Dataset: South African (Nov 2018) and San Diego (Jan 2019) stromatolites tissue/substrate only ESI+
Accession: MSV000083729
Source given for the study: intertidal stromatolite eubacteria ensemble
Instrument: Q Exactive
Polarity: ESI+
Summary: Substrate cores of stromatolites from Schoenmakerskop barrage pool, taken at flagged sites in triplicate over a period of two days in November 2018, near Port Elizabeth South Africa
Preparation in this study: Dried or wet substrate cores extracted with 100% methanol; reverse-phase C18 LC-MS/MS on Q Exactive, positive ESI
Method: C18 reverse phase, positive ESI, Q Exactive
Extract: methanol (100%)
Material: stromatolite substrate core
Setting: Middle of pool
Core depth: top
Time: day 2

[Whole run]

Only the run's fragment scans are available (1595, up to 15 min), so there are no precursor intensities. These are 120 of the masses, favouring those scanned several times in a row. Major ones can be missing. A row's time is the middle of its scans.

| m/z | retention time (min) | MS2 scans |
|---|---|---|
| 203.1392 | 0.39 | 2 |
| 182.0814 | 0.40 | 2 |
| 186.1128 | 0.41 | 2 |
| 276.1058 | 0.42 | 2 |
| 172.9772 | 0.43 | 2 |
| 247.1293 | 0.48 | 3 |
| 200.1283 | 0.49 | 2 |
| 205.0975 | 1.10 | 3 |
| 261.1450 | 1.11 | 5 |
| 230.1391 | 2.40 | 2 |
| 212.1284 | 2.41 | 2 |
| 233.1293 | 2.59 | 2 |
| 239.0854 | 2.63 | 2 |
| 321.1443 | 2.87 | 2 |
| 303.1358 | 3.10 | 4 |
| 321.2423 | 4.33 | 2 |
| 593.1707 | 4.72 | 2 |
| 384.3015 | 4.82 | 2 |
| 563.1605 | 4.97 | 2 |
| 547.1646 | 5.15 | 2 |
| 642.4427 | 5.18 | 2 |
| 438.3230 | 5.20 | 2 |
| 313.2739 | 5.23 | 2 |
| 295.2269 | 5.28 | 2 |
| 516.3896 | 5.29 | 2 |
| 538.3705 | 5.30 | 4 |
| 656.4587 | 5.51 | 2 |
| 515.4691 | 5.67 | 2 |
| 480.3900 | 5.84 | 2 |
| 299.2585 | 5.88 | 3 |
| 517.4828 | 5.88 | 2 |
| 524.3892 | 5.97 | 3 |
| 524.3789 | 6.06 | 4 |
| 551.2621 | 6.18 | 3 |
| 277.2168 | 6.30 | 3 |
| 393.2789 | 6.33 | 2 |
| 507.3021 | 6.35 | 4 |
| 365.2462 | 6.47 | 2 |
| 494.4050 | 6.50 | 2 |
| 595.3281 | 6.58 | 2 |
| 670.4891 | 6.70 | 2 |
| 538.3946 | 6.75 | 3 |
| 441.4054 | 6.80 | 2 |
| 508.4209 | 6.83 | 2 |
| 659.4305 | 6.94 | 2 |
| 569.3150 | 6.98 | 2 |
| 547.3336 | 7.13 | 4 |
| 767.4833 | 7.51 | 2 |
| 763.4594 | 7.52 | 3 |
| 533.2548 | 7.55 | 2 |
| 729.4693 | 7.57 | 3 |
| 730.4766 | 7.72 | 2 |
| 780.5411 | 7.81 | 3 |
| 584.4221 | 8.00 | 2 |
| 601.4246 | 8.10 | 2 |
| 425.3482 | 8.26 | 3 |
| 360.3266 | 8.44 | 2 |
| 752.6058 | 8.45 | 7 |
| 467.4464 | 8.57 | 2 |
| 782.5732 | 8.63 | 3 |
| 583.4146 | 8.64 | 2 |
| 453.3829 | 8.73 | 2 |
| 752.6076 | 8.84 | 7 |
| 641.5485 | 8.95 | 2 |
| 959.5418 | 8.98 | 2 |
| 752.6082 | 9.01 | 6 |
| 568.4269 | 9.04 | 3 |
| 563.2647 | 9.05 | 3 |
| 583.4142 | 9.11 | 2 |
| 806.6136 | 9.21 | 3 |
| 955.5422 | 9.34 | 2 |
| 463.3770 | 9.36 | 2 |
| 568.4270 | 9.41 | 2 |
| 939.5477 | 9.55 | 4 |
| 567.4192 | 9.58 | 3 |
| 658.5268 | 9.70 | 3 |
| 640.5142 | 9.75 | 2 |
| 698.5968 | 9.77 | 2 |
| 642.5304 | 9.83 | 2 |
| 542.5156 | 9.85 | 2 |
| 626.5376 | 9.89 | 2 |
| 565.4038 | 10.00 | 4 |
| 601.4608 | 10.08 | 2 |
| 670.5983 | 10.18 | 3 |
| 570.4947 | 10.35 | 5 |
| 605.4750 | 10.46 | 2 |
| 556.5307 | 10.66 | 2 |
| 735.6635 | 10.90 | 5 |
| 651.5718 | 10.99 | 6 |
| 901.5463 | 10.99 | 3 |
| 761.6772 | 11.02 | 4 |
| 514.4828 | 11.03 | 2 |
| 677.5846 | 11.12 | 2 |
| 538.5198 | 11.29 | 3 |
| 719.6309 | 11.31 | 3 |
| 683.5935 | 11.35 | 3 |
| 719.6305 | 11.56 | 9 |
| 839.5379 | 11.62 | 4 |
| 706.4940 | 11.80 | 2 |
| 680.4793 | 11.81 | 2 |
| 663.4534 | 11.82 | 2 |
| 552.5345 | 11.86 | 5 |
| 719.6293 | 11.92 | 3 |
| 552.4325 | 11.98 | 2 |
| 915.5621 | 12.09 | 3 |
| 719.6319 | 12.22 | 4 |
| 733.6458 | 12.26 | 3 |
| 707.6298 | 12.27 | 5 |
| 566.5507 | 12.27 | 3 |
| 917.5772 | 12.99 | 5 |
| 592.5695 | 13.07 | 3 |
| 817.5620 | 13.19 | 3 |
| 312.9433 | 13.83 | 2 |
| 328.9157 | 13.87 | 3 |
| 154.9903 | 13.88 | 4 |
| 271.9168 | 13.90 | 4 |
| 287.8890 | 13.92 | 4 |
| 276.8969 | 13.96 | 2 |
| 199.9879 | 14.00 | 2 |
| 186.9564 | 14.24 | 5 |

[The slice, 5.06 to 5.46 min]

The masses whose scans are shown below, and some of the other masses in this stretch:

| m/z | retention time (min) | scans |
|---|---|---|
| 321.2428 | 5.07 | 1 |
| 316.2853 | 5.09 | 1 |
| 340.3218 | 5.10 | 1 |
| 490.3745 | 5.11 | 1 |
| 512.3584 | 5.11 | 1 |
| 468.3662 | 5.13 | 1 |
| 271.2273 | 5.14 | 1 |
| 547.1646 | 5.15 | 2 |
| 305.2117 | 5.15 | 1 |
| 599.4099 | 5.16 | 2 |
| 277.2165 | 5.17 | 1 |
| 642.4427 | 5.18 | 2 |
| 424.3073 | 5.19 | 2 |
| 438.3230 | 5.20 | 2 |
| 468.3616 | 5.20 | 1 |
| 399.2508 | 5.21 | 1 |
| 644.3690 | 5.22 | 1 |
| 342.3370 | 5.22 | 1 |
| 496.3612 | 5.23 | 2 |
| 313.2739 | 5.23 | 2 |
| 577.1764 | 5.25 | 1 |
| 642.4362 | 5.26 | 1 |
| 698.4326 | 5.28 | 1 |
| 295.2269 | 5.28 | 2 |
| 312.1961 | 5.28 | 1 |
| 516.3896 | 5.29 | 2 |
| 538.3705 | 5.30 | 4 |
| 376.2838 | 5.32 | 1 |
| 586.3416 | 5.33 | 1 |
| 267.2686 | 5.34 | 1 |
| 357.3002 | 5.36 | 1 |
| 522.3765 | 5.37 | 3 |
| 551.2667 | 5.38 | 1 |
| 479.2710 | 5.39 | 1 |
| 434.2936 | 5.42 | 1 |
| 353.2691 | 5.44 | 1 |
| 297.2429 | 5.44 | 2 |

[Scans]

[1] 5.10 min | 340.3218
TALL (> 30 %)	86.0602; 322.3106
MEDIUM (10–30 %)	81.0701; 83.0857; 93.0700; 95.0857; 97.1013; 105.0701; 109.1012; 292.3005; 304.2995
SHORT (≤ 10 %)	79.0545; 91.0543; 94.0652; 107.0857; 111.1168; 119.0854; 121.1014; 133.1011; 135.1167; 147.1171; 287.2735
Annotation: Fragment formulas: 322.3106 C21H40NO+, 86.0602 C4H8NO+. Ion C21H42NO2+, likely [M+H]+ of C21H41NO2; structure open.

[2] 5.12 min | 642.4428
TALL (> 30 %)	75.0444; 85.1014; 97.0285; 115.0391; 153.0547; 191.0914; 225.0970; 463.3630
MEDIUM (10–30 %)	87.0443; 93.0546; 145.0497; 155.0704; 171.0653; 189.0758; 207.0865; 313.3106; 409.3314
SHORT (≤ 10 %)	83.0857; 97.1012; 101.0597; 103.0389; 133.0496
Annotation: Ion C31H64NO12+, likely [M+NH4]+ of C31H60O12; structure open.

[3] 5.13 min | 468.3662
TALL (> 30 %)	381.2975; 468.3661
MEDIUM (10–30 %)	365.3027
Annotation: Best ion formula, uncertain: C25H51NNaO5+. This scan alone may not settle the call.

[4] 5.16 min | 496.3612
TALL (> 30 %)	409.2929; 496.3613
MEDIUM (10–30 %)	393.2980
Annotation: Best ion formula, uncertain: C26H51NNaO6+. This scan alone may not settle the call.

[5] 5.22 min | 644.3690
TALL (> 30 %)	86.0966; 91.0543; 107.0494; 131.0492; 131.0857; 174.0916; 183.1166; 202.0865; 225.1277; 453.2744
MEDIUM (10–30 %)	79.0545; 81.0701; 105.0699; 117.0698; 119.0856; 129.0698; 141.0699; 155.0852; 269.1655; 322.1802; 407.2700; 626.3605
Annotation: Ranked ion formulas (unconfirmed): C38H50N3O6+, score 0.24. By mass alone: 131.0857 C10H11+, 117.0698 C9H9+, 107.0494 C7H7O+, 91.0543 C7H7+, 86.0966 C5H12N+.

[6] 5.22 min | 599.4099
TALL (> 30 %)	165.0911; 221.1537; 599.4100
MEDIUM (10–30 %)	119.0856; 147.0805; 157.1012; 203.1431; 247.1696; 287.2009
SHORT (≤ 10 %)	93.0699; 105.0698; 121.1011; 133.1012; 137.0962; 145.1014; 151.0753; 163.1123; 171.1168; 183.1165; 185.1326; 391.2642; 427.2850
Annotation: Peaks explained: 247.1696 C16H23O2+, 221.1537 C14H21O2+, 203.1431 C14H19O+, 165.0911 C10H13O2+, 147.0805 C10H11O+, 119.0856 C9H11+. Best ion formula, uncertain: C40H55O4+.

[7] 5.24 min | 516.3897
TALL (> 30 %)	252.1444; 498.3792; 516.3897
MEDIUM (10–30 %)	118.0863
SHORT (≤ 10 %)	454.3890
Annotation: [M+H]+ of C28H53NO7; a weak lead is LDGCC 18:1, CCCCCCCCC=CCCCCCCCC(=O)OCC(O)COC(OCC[N+](C)(C)C)C(=O)[O-] or something close to it.
Structure candidates for C28H53NO7 [M+H]+, most likely first:
  28% LDGCC 18:1, CCCCCCCCC=CCCCCCCCC(=O)OCC(O)COC(OCC[N+](C)(C)C)C(=O)[O-]
  72% none of these

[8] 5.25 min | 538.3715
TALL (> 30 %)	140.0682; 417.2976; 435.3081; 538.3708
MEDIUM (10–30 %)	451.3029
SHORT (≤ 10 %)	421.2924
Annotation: Comes out with scan 7, and together they fit one molecule, C28H53NO7, as [M+H]+ there and [M+Na]+ here. The ion is then C28H53NNaO7+.

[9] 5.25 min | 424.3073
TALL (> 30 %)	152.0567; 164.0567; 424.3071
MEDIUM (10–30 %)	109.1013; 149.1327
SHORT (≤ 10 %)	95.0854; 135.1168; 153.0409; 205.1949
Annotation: Best ion formula, uncertain: C25H38N5O+.
Structure candidates for C25H37N5O [M+H]+, most likely first:
  17% C=C1CCCC2C1(C)CCC(C)C2(C)CCC1(C)CCn2cnc3ncnc(c32)N1O
  6% C=C1CCC2C(C)(C)CCCC2(C)C1CCC(C)=CCn1c(=O)[nH]c2ncnc(N)c21 (in silico)
  77% none of these

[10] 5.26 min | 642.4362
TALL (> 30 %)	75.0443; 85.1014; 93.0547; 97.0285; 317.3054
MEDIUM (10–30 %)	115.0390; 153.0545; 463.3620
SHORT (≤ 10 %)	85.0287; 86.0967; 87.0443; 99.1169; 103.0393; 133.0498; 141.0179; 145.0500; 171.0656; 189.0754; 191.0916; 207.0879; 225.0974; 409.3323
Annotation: Ranked ion formulas (unconfirmed): C38H60NO7+, score 0.79. Top candidate: [M+H]+ of C38H59NO7. By mass alone: 153.0545 C8H9O3+, 97.0285 C5H5O2+, 93.0547 C3H9O3+, 85.1014 C6H13+, 75.0443 C3H7O2+.

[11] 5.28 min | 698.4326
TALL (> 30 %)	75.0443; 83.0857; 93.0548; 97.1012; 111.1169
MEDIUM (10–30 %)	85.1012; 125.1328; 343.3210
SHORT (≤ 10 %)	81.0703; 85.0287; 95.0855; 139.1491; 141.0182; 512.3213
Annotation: Ion C33H64NO14+, likely [M+NH4]+ of C33H60O14; structure open.

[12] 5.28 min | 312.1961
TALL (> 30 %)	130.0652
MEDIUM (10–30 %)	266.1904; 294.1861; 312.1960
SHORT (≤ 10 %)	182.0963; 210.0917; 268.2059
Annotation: The ion is C20H26NO2+. Likely class: Indoles and derivatives.

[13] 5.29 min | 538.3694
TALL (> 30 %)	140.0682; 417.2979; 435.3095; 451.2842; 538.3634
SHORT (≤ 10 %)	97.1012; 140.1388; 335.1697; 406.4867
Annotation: Appears at about the same time as scan 7, and the two masses fit one molecule, C28H53NO7, as [M+H]+ there and [M+Na]+ here. That would make the ion C28H53NNaO7+.

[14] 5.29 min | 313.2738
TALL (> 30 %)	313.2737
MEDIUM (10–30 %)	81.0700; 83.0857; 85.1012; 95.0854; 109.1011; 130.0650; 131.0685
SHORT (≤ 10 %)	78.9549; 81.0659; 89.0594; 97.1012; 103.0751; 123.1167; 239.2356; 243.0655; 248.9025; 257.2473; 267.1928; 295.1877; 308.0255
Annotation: Fragments: 95.0854 C7H11+, 85.1012 C6H13+, 83.0857 C6H11+, 81.0700 C6H9+. Tentatively the lipid MG 16:0 (C19H38O4, [M+H-H2O]+).

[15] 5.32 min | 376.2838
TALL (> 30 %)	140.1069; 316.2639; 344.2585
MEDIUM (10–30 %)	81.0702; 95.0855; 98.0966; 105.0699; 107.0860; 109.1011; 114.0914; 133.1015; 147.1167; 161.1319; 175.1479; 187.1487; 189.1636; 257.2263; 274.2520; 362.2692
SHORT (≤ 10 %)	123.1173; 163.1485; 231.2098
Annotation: Ion C23H38NO3+, likely [M+H]+ of C23H37NO3; structure open.
Structure candidates for C23H37NO3 [M+H]+, most likely first:
  6% COC(=O)C1(C)CCCC2(C)C3CCC(C)(C(C)NC(C)=O)C=C3CCC12
  5% C=C1CCC2C(C)(C(=O)OC)CCCC2(C)C1CCC(C)=CCNC(C)=O (in silico)
  89% none of these

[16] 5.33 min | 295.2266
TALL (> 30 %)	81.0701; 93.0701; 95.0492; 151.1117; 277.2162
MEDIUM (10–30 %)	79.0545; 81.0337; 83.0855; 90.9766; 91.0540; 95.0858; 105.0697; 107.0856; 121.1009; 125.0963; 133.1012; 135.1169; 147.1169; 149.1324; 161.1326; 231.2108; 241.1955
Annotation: Peaks explained: 277.2162 C18H29O2+, 151.1117 C10H15O+, 93.0701 C7H9+. Ion C18H31O3+, likely [M+H]+ of C18H30O3; structure open. Likely class: Fatty Acyls.

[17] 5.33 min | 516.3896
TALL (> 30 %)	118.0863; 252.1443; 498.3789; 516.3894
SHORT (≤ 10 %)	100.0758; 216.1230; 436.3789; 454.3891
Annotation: Fragment formulas: 498.3789 C28H52NO6+, 454.3891 C27H52NO4+, 252.1443 C10H22NO6+, 118.0863 C5H12NO2+. [M+H]+ of C28H53NO7; a weak lead is LDGCC 18:1, CCCCCCCCC=CCCCCCCCC(=O)OCC(O)COC(OCC[N+](C)(C)C)C(=O)[O-] or something close to it.
Structure candidates for C28H53NO7 [M+H]+, most likely first:
  28% LDGCC 18:1, CCCCCCCCC=CCCCCCCCC(=O)OCC(O)COC(OCC[N+](C)(C)C)C(=O)[O-]
  72% none of these

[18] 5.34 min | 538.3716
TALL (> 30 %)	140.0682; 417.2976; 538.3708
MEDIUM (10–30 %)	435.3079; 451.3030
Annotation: Comes out with scan 7, and the two masses fit one molecule, C28H53NO7, as [M+H]+ there and [M+Na]+ here. The ion is then C28H53NNaO7+.

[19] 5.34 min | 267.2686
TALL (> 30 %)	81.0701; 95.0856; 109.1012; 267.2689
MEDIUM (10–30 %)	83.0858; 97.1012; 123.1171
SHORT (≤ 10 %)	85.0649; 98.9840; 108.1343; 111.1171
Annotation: Tentatively the lipid FOH 18:2 (C18H34O, [M+H]+).

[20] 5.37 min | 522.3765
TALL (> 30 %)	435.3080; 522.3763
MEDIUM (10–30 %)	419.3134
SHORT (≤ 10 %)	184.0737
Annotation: The ion is C28H53NNaO6+. This scan alone may not settle the call.

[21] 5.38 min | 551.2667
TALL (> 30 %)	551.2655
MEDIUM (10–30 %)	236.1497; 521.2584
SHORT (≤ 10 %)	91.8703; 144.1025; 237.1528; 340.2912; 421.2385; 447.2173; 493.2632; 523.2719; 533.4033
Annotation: Mass differences fit CO to 523.2719. By mass alone: 144.1025 C7H14NO2+.

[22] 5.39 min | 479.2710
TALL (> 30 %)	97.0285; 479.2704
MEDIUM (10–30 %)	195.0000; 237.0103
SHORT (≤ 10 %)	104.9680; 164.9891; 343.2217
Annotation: Ranked ion formulas (unconfirmed): C20H39N4O9+, score 0.21. By mass alone: 97.0285 C5H5O2+.

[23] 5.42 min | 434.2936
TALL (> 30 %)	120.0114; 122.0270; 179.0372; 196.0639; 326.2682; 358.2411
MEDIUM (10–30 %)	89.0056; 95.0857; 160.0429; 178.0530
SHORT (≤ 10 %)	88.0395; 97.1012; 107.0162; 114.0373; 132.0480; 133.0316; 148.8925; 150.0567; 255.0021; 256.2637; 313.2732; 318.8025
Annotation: Ion C22H44NO5S+, likely [M+H]+ of C22H43NO5S; structure open. Likely class: Carboxylic acids and derivatives.
Structure candidates for C22H43NO5S [M+H]+, most likely first:
  50% CCCCCCCCCCCCCCCC(=O)NC(CSCC(O)CO)C(=O)O
  9% CCCCCCCCCCCCCCCC(=O)NC(CSC(CO)CO)C(=O)O
  41% none of these

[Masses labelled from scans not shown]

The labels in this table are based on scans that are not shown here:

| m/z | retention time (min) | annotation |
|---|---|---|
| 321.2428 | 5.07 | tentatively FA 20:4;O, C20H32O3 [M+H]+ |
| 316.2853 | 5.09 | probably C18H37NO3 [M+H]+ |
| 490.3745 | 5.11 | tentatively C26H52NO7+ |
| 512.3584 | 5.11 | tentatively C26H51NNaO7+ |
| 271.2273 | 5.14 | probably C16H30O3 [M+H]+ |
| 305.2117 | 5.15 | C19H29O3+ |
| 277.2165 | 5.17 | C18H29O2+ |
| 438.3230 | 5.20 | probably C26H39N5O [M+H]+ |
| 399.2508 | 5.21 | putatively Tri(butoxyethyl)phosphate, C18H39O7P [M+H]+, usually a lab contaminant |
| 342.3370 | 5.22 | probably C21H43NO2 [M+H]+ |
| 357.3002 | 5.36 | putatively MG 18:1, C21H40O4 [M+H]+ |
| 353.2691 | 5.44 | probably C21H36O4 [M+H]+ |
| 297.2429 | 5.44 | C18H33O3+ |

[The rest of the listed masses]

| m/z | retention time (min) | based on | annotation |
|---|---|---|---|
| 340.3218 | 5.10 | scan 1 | probably C21H41NO2 [M+H]+ |
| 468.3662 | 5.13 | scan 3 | tentatively C25H51NNaO5+ |
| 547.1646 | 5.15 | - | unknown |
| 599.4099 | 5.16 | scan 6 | tentatively C40H55O4+ |
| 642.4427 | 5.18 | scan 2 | probably C31H60O12 [M+NH4]+ |
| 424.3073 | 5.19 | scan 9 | tentatively C25H38N5O+ |
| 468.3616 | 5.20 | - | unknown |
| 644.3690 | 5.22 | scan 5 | unknown |
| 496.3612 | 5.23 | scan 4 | tentatively C26H51NNaO6+ |
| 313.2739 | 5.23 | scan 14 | tentatively MG 16:0, C19H38O4 [M+H-H2O]+ |
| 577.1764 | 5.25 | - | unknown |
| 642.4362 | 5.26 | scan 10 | unknown |
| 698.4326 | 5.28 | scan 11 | probably C33H60O14 [M+NH4]+ |
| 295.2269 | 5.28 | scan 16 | probably C18H30O3 [M+H]+ |
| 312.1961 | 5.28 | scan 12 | C20H26NO2+ |
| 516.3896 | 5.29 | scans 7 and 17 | tentatively LDGCC 18:1 or an isomer, C28H53NO7 [M+H]+ |
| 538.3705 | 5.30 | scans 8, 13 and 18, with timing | probably [M+Na]+ of the molecule that gives 516.3896 (tentatively LDGCC 18:1 or an isomer) |
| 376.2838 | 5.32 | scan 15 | probably C23H37NO3 [M+H]+ |
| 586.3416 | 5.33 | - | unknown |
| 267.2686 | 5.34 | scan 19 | tentatively FOH 18:2, C18H34O [M+H]+ |
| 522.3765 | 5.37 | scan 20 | probably C28H53NNaO6+ |
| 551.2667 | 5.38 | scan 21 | unknown |
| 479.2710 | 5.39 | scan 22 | unknown |
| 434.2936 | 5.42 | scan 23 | probably C22H43NO5S [M+H]+ |

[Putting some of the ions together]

- At 5.29 min, 2 masses probably come from one molecule, tentatively LDGCC 18:1 or an isomer (C28H53NO7): 516.3896 [M+H]+ and 538.3705 [M+Na]+.